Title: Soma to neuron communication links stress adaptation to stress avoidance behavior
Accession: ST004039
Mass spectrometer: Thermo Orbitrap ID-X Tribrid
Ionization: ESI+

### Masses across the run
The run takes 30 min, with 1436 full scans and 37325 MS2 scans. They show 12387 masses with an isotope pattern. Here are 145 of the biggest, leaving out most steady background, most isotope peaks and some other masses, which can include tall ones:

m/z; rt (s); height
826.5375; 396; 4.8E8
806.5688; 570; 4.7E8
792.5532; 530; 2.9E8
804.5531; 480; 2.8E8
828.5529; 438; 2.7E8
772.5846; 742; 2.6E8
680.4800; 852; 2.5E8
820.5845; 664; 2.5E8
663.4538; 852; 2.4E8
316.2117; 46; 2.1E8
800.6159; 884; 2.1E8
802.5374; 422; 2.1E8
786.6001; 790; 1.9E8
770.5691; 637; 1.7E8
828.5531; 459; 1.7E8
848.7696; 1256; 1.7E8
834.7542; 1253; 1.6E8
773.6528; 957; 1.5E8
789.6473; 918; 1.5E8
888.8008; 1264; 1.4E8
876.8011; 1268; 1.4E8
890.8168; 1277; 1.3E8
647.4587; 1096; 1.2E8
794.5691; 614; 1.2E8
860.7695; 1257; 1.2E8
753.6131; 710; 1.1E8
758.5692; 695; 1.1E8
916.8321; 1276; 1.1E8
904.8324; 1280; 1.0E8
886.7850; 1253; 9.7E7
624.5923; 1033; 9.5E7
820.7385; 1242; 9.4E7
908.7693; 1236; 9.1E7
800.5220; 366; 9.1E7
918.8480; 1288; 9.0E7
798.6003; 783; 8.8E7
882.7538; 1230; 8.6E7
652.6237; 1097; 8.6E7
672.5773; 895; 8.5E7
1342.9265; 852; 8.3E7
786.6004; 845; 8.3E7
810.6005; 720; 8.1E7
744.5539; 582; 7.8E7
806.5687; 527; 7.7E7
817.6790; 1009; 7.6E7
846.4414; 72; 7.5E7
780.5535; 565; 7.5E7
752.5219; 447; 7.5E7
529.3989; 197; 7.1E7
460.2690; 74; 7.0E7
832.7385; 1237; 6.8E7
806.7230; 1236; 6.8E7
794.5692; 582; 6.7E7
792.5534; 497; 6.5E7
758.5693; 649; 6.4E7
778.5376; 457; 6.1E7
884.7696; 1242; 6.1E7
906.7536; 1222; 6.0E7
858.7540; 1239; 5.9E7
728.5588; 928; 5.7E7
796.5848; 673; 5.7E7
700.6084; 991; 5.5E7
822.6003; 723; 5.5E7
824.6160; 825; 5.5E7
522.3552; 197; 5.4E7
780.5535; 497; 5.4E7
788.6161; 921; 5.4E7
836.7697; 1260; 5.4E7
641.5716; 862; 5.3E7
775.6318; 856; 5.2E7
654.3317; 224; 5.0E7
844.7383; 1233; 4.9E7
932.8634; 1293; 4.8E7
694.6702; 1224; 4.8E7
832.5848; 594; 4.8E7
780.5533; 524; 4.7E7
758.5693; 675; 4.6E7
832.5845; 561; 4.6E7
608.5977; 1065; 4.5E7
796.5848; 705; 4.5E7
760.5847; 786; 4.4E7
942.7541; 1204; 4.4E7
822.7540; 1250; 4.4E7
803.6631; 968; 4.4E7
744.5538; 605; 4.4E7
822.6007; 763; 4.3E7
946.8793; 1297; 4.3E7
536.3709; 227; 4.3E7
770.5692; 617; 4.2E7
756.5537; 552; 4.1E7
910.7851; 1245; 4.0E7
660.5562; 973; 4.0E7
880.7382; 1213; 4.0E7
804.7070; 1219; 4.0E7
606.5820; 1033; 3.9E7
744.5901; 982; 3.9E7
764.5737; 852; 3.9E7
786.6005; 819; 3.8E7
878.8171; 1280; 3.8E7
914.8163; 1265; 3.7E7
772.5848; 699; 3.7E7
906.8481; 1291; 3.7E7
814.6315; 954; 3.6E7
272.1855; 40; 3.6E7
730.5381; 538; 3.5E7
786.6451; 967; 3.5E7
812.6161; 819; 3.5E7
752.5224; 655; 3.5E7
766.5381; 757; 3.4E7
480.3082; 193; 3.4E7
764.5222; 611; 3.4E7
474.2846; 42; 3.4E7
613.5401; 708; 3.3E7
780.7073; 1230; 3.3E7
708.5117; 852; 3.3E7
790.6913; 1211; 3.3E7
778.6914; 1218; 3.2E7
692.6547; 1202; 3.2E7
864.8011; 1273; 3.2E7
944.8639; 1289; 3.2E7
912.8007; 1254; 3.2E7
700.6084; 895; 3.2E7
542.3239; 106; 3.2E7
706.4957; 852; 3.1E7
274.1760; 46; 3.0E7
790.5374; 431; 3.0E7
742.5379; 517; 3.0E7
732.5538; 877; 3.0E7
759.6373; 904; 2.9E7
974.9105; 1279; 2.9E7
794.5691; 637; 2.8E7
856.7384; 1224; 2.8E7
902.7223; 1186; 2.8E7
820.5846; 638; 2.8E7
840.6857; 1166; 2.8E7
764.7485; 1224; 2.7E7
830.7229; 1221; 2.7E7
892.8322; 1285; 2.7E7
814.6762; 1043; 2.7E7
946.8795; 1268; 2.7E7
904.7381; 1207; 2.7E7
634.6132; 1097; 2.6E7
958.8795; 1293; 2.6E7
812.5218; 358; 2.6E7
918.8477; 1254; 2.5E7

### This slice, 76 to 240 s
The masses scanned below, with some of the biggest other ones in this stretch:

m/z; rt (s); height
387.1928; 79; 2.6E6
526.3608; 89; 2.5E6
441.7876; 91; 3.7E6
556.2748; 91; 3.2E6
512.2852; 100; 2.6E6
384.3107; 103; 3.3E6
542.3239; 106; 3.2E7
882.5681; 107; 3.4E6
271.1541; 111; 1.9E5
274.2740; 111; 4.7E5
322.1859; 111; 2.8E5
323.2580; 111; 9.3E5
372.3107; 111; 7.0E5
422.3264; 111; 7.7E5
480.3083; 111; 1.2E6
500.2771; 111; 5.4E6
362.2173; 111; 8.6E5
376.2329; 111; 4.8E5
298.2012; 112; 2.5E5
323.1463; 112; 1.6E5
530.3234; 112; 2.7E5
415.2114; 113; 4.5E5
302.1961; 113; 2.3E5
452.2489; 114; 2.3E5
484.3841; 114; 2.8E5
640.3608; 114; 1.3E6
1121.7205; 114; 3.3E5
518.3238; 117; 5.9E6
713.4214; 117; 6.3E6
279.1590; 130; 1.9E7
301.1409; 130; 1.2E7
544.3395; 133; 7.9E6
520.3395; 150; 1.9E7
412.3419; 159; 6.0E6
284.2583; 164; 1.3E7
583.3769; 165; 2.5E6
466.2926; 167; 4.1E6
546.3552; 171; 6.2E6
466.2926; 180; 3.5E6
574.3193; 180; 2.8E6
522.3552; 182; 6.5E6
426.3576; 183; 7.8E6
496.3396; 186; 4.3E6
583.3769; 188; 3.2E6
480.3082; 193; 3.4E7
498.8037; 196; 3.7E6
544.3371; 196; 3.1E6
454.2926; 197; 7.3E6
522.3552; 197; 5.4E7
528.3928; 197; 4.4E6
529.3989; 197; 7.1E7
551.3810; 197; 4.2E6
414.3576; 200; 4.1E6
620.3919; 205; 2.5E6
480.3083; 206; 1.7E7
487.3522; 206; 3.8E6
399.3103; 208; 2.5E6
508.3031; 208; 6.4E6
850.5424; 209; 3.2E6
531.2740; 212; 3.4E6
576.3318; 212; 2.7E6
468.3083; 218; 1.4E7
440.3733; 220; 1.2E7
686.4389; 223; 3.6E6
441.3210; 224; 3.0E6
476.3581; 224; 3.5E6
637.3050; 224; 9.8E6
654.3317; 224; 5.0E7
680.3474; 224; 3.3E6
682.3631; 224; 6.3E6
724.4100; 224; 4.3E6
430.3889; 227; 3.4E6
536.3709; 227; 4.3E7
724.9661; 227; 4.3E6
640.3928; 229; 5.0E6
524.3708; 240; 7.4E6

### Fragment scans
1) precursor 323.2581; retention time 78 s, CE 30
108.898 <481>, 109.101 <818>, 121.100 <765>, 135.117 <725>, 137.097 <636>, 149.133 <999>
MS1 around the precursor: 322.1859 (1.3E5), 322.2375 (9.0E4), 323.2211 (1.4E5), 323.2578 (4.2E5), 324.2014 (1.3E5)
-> Composition C20H35O3+; not identified further. Confidence 0.99.
Peak formulas, by exact mass:
- m/z 109.101 C8H13+
- m/z 121.100 C9H13+
- m/z 135.117 C10H15+
- m/z 137.097 C9H13O+
- m/z 149.133 C11H17+

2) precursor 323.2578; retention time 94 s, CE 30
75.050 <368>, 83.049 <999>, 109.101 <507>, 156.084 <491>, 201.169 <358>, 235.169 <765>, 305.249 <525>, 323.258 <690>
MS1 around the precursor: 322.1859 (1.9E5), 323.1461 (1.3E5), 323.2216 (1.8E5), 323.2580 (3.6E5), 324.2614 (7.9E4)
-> Best ion formula, uncertain: C20H35O3+. Confidence 0.87. The spectrum may be mixed.
Peak formulas, by exact mass:
- m/z 83.049 C5H7O+
- m/z 109.101 C8H13+
- m/z 235.169 C15H23O2+ (C5H12O lost)
- m/z 323.258 precursor
Ranked candidates for C20H34O3 [M+H]+:
- CC1CCC(C(C)C)C2(CCCC(CC3CC(O)C=CO3)O2)C1 0.10
- other 0.90

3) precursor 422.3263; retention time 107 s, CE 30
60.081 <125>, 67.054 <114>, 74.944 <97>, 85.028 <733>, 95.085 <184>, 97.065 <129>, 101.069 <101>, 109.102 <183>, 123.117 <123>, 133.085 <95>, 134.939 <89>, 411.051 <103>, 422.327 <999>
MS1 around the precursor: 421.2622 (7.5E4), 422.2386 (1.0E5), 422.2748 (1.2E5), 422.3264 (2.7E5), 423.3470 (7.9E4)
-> Composition C25H44NO4+; not identified further. Confidence 1.00.
Peak formulas, by exact mass:
- m/z 60.081 C3H10N+
- m/z 67.054 C5H7+
- m/z 85.028 C4H5O2+
- m/z 95.085 C7H11+
- m/z 97.065 C6H9O+
- m/z 109.102 C8H13+
- m/z 123.117 C9H15+
- m/z 422.327 precursor

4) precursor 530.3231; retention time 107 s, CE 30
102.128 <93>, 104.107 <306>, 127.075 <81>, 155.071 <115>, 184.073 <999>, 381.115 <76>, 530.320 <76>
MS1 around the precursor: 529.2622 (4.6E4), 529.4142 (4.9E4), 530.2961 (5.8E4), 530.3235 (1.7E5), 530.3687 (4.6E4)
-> Lipid: LPC 19:4 (C27H48NO7P, [M+H]+).
Peak formulas, by exact mass:
- m/z 102.128 C6H16N+
- m/z 104.107 C5H14NO+
- m/z 127.075 C7H11O2+
- m/z 155.071 C8H11O3+
- m/z 184.073 C5H15NO4P+
- m/z 530.320 precursor

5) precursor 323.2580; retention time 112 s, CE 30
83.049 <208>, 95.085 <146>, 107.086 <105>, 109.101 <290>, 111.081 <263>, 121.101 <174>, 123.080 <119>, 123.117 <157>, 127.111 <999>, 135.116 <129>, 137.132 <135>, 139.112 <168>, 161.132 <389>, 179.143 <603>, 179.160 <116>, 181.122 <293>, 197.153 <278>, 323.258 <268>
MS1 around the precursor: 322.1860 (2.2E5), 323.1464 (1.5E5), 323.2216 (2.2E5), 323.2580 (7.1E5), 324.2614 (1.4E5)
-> Composition C20H35O3+; not identified further. Confidence 1.00.
Peak formulas, by exact mass:
- m/z 83.049 C5H7O+
- m/z 95.085 C7H11+
- m/z 107.086 C8H11+
- m/z 109.101 C8H13+
- m/z 111.081 C7H11O+
- m/z 121.101 C9H13+
- m/z 123.080 C8H11O+
- m/z 123.117 C9H15+
- m/z 127.111 C8H15O+
- m/z 135.116 C10H15+
- m/z 137.132 C10H17+
- m/z 139.112 C9H15O+
- m/z 161.132 C12H17+
- m/z 179.143 C12H19O+
- m/z 181.122 C11H17O2+
- m/z 197.153 C12H21O2+
- m/z 323.258 precursor

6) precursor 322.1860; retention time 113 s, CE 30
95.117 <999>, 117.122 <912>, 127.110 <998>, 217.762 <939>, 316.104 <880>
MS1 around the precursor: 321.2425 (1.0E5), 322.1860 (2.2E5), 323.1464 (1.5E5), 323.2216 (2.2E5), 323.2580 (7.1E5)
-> Best ion formula, uncertain: C14H28NO7+. A better scan would help confirm this. Much of the strong signal is not assigned to this ion.

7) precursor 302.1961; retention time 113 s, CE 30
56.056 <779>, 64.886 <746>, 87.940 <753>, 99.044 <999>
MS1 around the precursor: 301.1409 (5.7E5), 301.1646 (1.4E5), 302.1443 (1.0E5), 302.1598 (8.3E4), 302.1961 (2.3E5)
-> Composition C15H28NO5+; not identified further. The spectrum may be mixed.

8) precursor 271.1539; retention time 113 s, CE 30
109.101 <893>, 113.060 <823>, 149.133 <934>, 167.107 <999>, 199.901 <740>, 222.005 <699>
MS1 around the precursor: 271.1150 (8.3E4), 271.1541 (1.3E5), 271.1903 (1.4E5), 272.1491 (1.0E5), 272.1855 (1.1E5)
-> Composition C14H23O5+; not identified further. This ion alone may not settle the call. Confidence 0.91. The spectrum may be mixed.
Peak formulas, by exact mass:
- m/z 109.101 C8H13+
- m/z 113.060 C6H9O2+
- m/z 149.133 C11H17+

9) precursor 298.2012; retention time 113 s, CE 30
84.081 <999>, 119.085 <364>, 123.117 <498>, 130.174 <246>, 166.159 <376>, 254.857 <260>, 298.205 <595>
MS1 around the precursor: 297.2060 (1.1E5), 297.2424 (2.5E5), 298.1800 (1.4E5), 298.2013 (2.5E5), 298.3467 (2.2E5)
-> Composition C16H28NO4+; not identified further. Confidence 0.99.
Peak formulas, by exact mass:
- m/z 84.081 C5H10N+
- m/z 119.085 C9H11+
- m/z 123.117 C9H15+
- m/z 166.159 C11H20N+

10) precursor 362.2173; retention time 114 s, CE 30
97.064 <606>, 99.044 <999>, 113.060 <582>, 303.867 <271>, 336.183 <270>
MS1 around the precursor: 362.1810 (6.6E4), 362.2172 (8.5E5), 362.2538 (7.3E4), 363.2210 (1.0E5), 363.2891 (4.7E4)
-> Best ion formula, uncertain: C17H32NO7+. Confidence 0.89.
Peak formulas, by exact mass:
- m/z 97.064 C6H9O+
- m/z 99.044 C5H7O2+
- m/z 113.060 C6H9O2+
Ranked candidates for C17H28O7 [M+NH4]+:
- [6-oxo-6-(2-prop-2-enoyloxyethoxy)hexyl] 6-hydroxyhexanoate, C=CC(=O)OCCOC(=O)CCCCCOC(=O)CCCCCO 0.26
- other 0.74

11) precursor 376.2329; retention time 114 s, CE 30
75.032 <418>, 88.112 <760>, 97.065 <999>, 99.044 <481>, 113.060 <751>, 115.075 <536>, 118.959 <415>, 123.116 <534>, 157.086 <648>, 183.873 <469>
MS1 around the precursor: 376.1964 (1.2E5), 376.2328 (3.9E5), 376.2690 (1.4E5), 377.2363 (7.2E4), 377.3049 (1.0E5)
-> Best ion formula, uncertain: C18H34NO7+. Confidence 0.70.
Peak formulas, by exact mass:
- m/z 88.112 C5H14N+
- m/z 97.065 C6H9O+
- m/z 99.044 C5H7O2+
- m/z 113.060 C6H9O2+
- m/z 115.075 C6H11O2+
- m/z 123.116 C9H15+
- m/z 157.086 C8H13O3+

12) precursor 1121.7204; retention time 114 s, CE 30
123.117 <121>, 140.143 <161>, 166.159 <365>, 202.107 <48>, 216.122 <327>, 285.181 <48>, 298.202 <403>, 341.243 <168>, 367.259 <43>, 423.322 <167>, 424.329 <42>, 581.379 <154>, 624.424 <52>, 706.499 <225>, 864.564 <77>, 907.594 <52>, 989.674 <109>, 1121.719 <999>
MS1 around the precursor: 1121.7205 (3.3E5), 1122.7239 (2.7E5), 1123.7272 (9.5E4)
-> Small ions: 166.159 C11H20N+, 140.143 C9H18N+, 123.117 C9H15+. Formula: undetermined. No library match.

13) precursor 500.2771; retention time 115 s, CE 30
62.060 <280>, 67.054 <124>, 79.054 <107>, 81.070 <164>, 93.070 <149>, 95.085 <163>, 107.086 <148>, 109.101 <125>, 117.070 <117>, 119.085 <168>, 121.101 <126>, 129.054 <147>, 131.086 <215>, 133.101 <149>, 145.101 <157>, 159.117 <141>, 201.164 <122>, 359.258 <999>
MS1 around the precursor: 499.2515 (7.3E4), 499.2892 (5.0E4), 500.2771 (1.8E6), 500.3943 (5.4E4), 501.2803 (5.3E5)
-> LPE 20:5, C25H42NO7P, [M+H]+; lysophosphatidylethanolamine by its class-specific fragments.
Peak formulas, by exact mass:
- m/z 62.060 C2H8NO+
- m/z 67.054 C5H7+
- m/z 79.054 C6H7+
- m/z 81.070 C6H9+
- m/z 93.070 C7H9+
- m/z 95.085 C7H11+
- m/z 107.086 C8H11+
- m/z 109.101 C8H13+
- m/z 117.070 C9H9+
- m/z 119.085 C9H11+
- m/z 121.101 C9H13+
- m/z 129.054 C6H9O3+
- m/z 131.086 C10H11+
- m/z 133.101 C10H13+
- m/z 145.101 C11H13+
- m/z 159.117 C12H15+
- m/z 201.164 C15H21+
- m/z 359.258 C23H35O3+

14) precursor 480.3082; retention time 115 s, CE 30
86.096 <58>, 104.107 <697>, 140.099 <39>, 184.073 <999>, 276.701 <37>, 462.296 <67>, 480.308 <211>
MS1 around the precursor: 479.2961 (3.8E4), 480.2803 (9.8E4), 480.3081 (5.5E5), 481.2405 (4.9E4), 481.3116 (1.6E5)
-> lysophosphatidylcholine; LPC 15:1; C23H46NO7P; [M+H]+.
Peak formulas, by exact mass:
- m/z 86.096 C5H12N+
- m/z 104.107 C5H14NO+
- m/z 184.073 C5H15NO4P+
- m/z 462.296 C23H45NO6P+ (H2O lost)
- m/z 480.308 precursor

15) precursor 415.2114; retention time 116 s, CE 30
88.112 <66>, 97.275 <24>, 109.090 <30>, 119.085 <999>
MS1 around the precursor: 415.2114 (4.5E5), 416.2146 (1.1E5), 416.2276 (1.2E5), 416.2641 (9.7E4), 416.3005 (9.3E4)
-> Best ion formula, uncertain: C24H31O6+. Confidence 0.64.
Peak formulas, by exact mass:
- m/z 119.085 C9H11+
Ranked candidates:
- Schizandrin, COc1cc2c(c(OC)c1OC)-c1c(cc(OC)c(OC)c1OC)CC(C)(O)C(C)C2 as [M+H-H2O]+ 0.26
- Dimethyldibenzylidene sorbitol, Cc1ccc(C2OC3COC(c4ccc(C)c(C)c4)OC3C(C(O)CO)O2)cc1C as [M+H]+ 0.03
- other 0.71

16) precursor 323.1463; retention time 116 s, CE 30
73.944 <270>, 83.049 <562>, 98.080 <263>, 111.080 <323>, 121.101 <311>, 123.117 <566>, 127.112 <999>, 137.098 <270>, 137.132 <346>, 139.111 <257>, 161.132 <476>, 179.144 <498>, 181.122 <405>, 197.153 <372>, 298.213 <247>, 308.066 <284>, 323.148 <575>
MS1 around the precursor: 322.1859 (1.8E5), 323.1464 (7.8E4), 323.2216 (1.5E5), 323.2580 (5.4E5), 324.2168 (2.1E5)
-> Small ions: 161.132 C12H17+, 139.111 C9H15O+, 137.132 C10H17+, 127.112 C8H15O+, 123.117 C9H15+, 121.101 C9H13+, 111.080 C7H11O+, 83.049 C5H7O+. Formula: undetermined. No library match. The spectrum may be mixed.

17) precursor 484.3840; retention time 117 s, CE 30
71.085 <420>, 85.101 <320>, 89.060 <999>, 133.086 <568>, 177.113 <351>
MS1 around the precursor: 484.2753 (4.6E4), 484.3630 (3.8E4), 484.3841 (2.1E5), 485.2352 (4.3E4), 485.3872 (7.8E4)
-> [M+NH4]+ of C24H50O8; a weak lead is CCCCCCCCCCOCCOCCOCCOCCOCCOCCOCCO or something close to it. Confidence 0.69.
Peak formulas, by exact mass:
- m/z 71.085 C5H11+
- m/z 85.101 C6H13+
- m/z 89.060 C4H9O2+
- m/z 133.086 C6H13O3+

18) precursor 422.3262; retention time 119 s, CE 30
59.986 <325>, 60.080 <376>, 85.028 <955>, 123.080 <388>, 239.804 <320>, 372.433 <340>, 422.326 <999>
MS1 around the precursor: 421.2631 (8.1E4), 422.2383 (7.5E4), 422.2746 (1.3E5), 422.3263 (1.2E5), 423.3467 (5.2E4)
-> Best ion formula, uncertain: C25H44NO4+. Confidence 0.54. The spectrum may be mixed.
Peak formulas, by exact mass:
- m/z 60.080 C3H10N+
- m/z 85.028 C4H5O2+
- m/z 123.080 C8H11O+
- m/z 422.326 precursor

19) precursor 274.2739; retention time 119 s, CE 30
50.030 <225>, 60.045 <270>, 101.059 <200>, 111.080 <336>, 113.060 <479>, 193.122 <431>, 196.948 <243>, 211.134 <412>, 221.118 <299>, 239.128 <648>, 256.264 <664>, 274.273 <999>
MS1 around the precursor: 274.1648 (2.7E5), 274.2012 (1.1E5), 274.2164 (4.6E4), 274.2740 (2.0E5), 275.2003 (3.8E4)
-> Best ion formula, uncertain: C16H36NO2+. The spectrum may be mixed.

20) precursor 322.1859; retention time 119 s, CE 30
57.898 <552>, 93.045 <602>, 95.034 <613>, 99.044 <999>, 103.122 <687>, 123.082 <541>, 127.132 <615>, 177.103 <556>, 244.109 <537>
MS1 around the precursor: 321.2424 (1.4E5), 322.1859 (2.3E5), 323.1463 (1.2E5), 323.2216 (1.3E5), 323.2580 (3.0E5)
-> Best ion formula, uncertain: C14H28NO7+. A better scan would help confirm this. Much of the strong signal is not assigned to this ion.

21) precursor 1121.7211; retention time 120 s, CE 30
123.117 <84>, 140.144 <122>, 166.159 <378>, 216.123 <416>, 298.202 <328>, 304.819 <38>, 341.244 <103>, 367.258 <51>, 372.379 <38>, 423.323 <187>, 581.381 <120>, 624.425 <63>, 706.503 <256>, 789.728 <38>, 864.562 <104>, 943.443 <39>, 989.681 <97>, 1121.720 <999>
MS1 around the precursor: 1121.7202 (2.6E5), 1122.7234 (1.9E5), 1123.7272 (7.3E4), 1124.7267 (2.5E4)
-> Small ions: 166.159 C11H20N+, 123.117 C9H15+. Formula: undetermined. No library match.

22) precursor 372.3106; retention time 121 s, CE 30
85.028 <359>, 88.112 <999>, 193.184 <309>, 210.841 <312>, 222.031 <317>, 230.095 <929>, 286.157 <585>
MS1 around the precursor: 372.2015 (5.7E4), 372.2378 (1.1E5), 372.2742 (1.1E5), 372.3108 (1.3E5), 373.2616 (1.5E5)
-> Best ion formula, uncertain: C21H42NO4+. Much of the strong signal is not assigned to this ion. The spectrum may be mixed.

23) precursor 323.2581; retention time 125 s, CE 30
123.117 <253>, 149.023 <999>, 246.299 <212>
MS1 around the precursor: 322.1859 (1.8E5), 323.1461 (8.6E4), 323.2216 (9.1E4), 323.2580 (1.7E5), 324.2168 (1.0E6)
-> Composition C20H35O3+; not identified further. A better scan would help confirm this. The spectrum may be mixed.

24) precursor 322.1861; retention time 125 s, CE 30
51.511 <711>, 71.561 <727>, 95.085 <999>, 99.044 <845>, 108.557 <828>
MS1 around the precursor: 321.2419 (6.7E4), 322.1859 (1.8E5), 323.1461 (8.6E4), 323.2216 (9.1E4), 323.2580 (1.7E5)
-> Best ion formula, uncertain: C14H28NO7+. A better scan would help confirm this. Much of the strong signal is not assigned to this ion.

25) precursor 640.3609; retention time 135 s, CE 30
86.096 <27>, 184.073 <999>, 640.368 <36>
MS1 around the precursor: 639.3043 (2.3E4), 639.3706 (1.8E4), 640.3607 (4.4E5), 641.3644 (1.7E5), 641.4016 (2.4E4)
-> Tentative formulas, best first: C33H55NO9P+, score 0.77. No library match.

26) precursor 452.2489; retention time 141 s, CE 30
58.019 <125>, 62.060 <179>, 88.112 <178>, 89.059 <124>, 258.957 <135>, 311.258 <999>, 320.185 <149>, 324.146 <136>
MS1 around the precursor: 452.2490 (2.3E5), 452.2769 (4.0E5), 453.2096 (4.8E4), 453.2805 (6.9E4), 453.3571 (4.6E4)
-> Tentative formulas, best first: C20H38NO10+, score 0.88. Under C20H38NO10+: peaks explained: 320.185 C18H26NO4+, 311.258 C19H35O3+, 89.059 C4H9O2+. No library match. The spectrum may be mixed.

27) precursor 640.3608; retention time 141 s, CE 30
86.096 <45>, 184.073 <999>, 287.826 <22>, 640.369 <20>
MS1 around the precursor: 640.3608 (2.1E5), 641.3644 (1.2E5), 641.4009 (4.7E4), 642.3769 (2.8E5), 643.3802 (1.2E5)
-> Best ion formula, uncertain: C31H56NNaO9P+. This ion alone may not settle the call. Confidence 0.72.
Peak formulas, by exact mass:
- m/z 86.096 C5H12N+

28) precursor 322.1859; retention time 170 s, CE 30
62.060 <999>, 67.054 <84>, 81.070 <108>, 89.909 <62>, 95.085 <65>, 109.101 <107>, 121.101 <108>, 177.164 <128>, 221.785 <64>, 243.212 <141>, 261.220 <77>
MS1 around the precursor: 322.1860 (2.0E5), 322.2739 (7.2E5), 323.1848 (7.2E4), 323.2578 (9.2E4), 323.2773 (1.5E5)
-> Best ion formula, uncertain: C14H28NO7+. Confidence 0.54. The spectrum may be mixed.
Peak formulas, by exact mass:
- m/z 62.060 C2H8NO+
- m/z 67.054 C5H7+
- m/z 81.070 C6H9+
- m/z 95.085 C7H11+
- m/z 109.101 C8H13+
- m/z 121.101 C9H13+

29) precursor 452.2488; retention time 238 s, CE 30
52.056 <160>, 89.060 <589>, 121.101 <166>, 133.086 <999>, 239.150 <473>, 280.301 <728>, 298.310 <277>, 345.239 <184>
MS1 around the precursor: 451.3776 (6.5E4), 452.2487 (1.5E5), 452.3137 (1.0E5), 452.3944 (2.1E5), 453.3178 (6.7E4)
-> Small ions: 133.086 C6H13O3+, 121.101 C9H13+, 89.060 C4H9O2+. Formula: undetermined. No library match. The spectrum may be mixed.

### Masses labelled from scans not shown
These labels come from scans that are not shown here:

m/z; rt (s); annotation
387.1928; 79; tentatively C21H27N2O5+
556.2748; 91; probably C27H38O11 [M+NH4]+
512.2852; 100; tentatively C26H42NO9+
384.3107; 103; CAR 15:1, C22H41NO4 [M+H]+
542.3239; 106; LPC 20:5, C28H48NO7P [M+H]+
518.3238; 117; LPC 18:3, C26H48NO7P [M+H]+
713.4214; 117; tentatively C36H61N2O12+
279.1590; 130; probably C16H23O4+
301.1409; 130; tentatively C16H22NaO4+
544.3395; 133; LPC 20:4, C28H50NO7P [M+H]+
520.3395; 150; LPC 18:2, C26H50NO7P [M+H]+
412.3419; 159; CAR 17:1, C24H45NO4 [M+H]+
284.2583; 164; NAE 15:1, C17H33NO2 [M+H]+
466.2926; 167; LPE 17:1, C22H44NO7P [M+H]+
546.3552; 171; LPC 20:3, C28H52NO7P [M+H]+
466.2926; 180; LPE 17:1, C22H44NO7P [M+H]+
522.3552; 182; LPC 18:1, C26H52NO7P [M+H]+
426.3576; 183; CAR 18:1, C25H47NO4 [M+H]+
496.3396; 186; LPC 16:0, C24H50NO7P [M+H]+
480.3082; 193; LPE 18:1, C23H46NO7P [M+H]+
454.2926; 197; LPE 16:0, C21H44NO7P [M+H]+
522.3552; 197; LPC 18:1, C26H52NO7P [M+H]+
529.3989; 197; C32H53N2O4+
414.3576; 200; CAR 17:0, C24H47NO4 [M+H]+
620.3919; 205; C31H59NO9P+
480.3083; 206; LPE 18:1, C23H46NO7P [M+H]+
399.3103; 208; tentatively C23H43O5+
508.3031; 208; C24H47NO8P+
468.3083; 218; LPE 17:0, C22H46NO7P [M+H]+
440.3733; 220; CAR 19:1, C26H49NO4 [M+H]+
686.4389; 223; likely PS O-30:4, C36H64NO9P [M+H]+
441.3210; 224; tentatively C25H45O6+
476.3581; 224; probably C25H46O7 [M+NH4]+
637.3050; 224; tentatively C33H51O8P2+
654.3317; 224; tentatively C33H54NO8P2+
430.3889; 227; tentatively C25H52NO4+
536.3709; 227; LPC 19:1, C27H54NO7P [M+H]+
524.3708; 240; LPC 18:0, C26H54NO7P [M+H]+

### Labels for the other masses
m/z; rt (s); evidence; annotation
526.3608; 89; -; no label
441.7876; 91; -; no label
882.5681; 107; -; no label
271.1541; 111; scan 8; probably C14H23O5+ (the spectrum may be mixed)
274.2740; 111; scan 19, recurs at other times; tentatively C16H36NO2+ (the spectrum may be mixed) (perhaps background, or a peak's tail)
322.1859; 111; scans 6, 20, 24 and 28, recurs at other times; tentatively C14H28NO7+ (the spectrum may be mixed) (perhaps background, or a peak's tail)
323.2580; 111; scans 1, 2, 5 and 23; C20H35O3+
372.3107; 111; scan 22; tentatively C21H42NO4+ (the spectrum may be mixed)
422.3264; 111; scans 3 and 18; C25H44NO4+
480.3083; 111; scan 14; LPC 15:1, C23H46NO7P [M+H]+
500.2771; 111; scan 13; LPE 20:5, C25H42NO7P [M+H]+
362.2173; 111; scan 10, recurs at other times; tentatively C17H32NO7+ (perhaps background, or a peak's tail)
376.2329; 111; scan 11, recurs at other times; tentatively C18H34NO7+ (perhaps background, or a peak's tail)
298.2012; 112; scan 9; C16H28NO4+
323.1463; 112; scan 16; no label
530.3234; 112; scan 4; LPC 19:4, C27H48NO7P [M+H]+
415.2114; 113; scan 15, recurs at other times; tentatively C24H31O6+ (perhaps background, or a peak's tail)
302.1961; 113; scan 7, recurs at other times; probably C15H28NO5+ (the spectrum may be mixed) (perhaps background, or a peak's tail)
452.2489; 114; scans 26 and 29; no label
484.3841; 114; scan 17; tentatively CCCCCCCCCCOCCOCCOCCOCCOCCOCCOCCO or an isomer, C24H50O8 [M+NH4]+, usually a lab contaminant
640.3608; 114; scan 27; tentatively C31H56NNaO9P+
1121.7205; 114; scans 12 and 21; no label
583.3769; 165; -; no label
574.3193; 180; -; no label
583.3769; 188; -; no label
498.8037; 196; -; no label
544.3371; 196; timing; probably [M+Na]+ of the molecule that gives 522.3552 (LPC 18:1)
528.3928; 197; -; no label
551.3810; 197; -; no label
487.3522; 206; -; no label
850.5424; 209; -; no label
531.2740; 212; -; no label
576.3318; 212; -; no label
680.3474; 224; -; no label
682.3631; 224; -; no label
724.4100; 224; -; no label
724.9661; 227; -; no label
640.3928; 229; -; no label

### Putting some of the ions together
- At 197 s, 2 masses probably come from one molecule, LPC 18:1 (C26H52NO7P): 522.3552 [M+H]+ and 544.3371 [M+Na]+.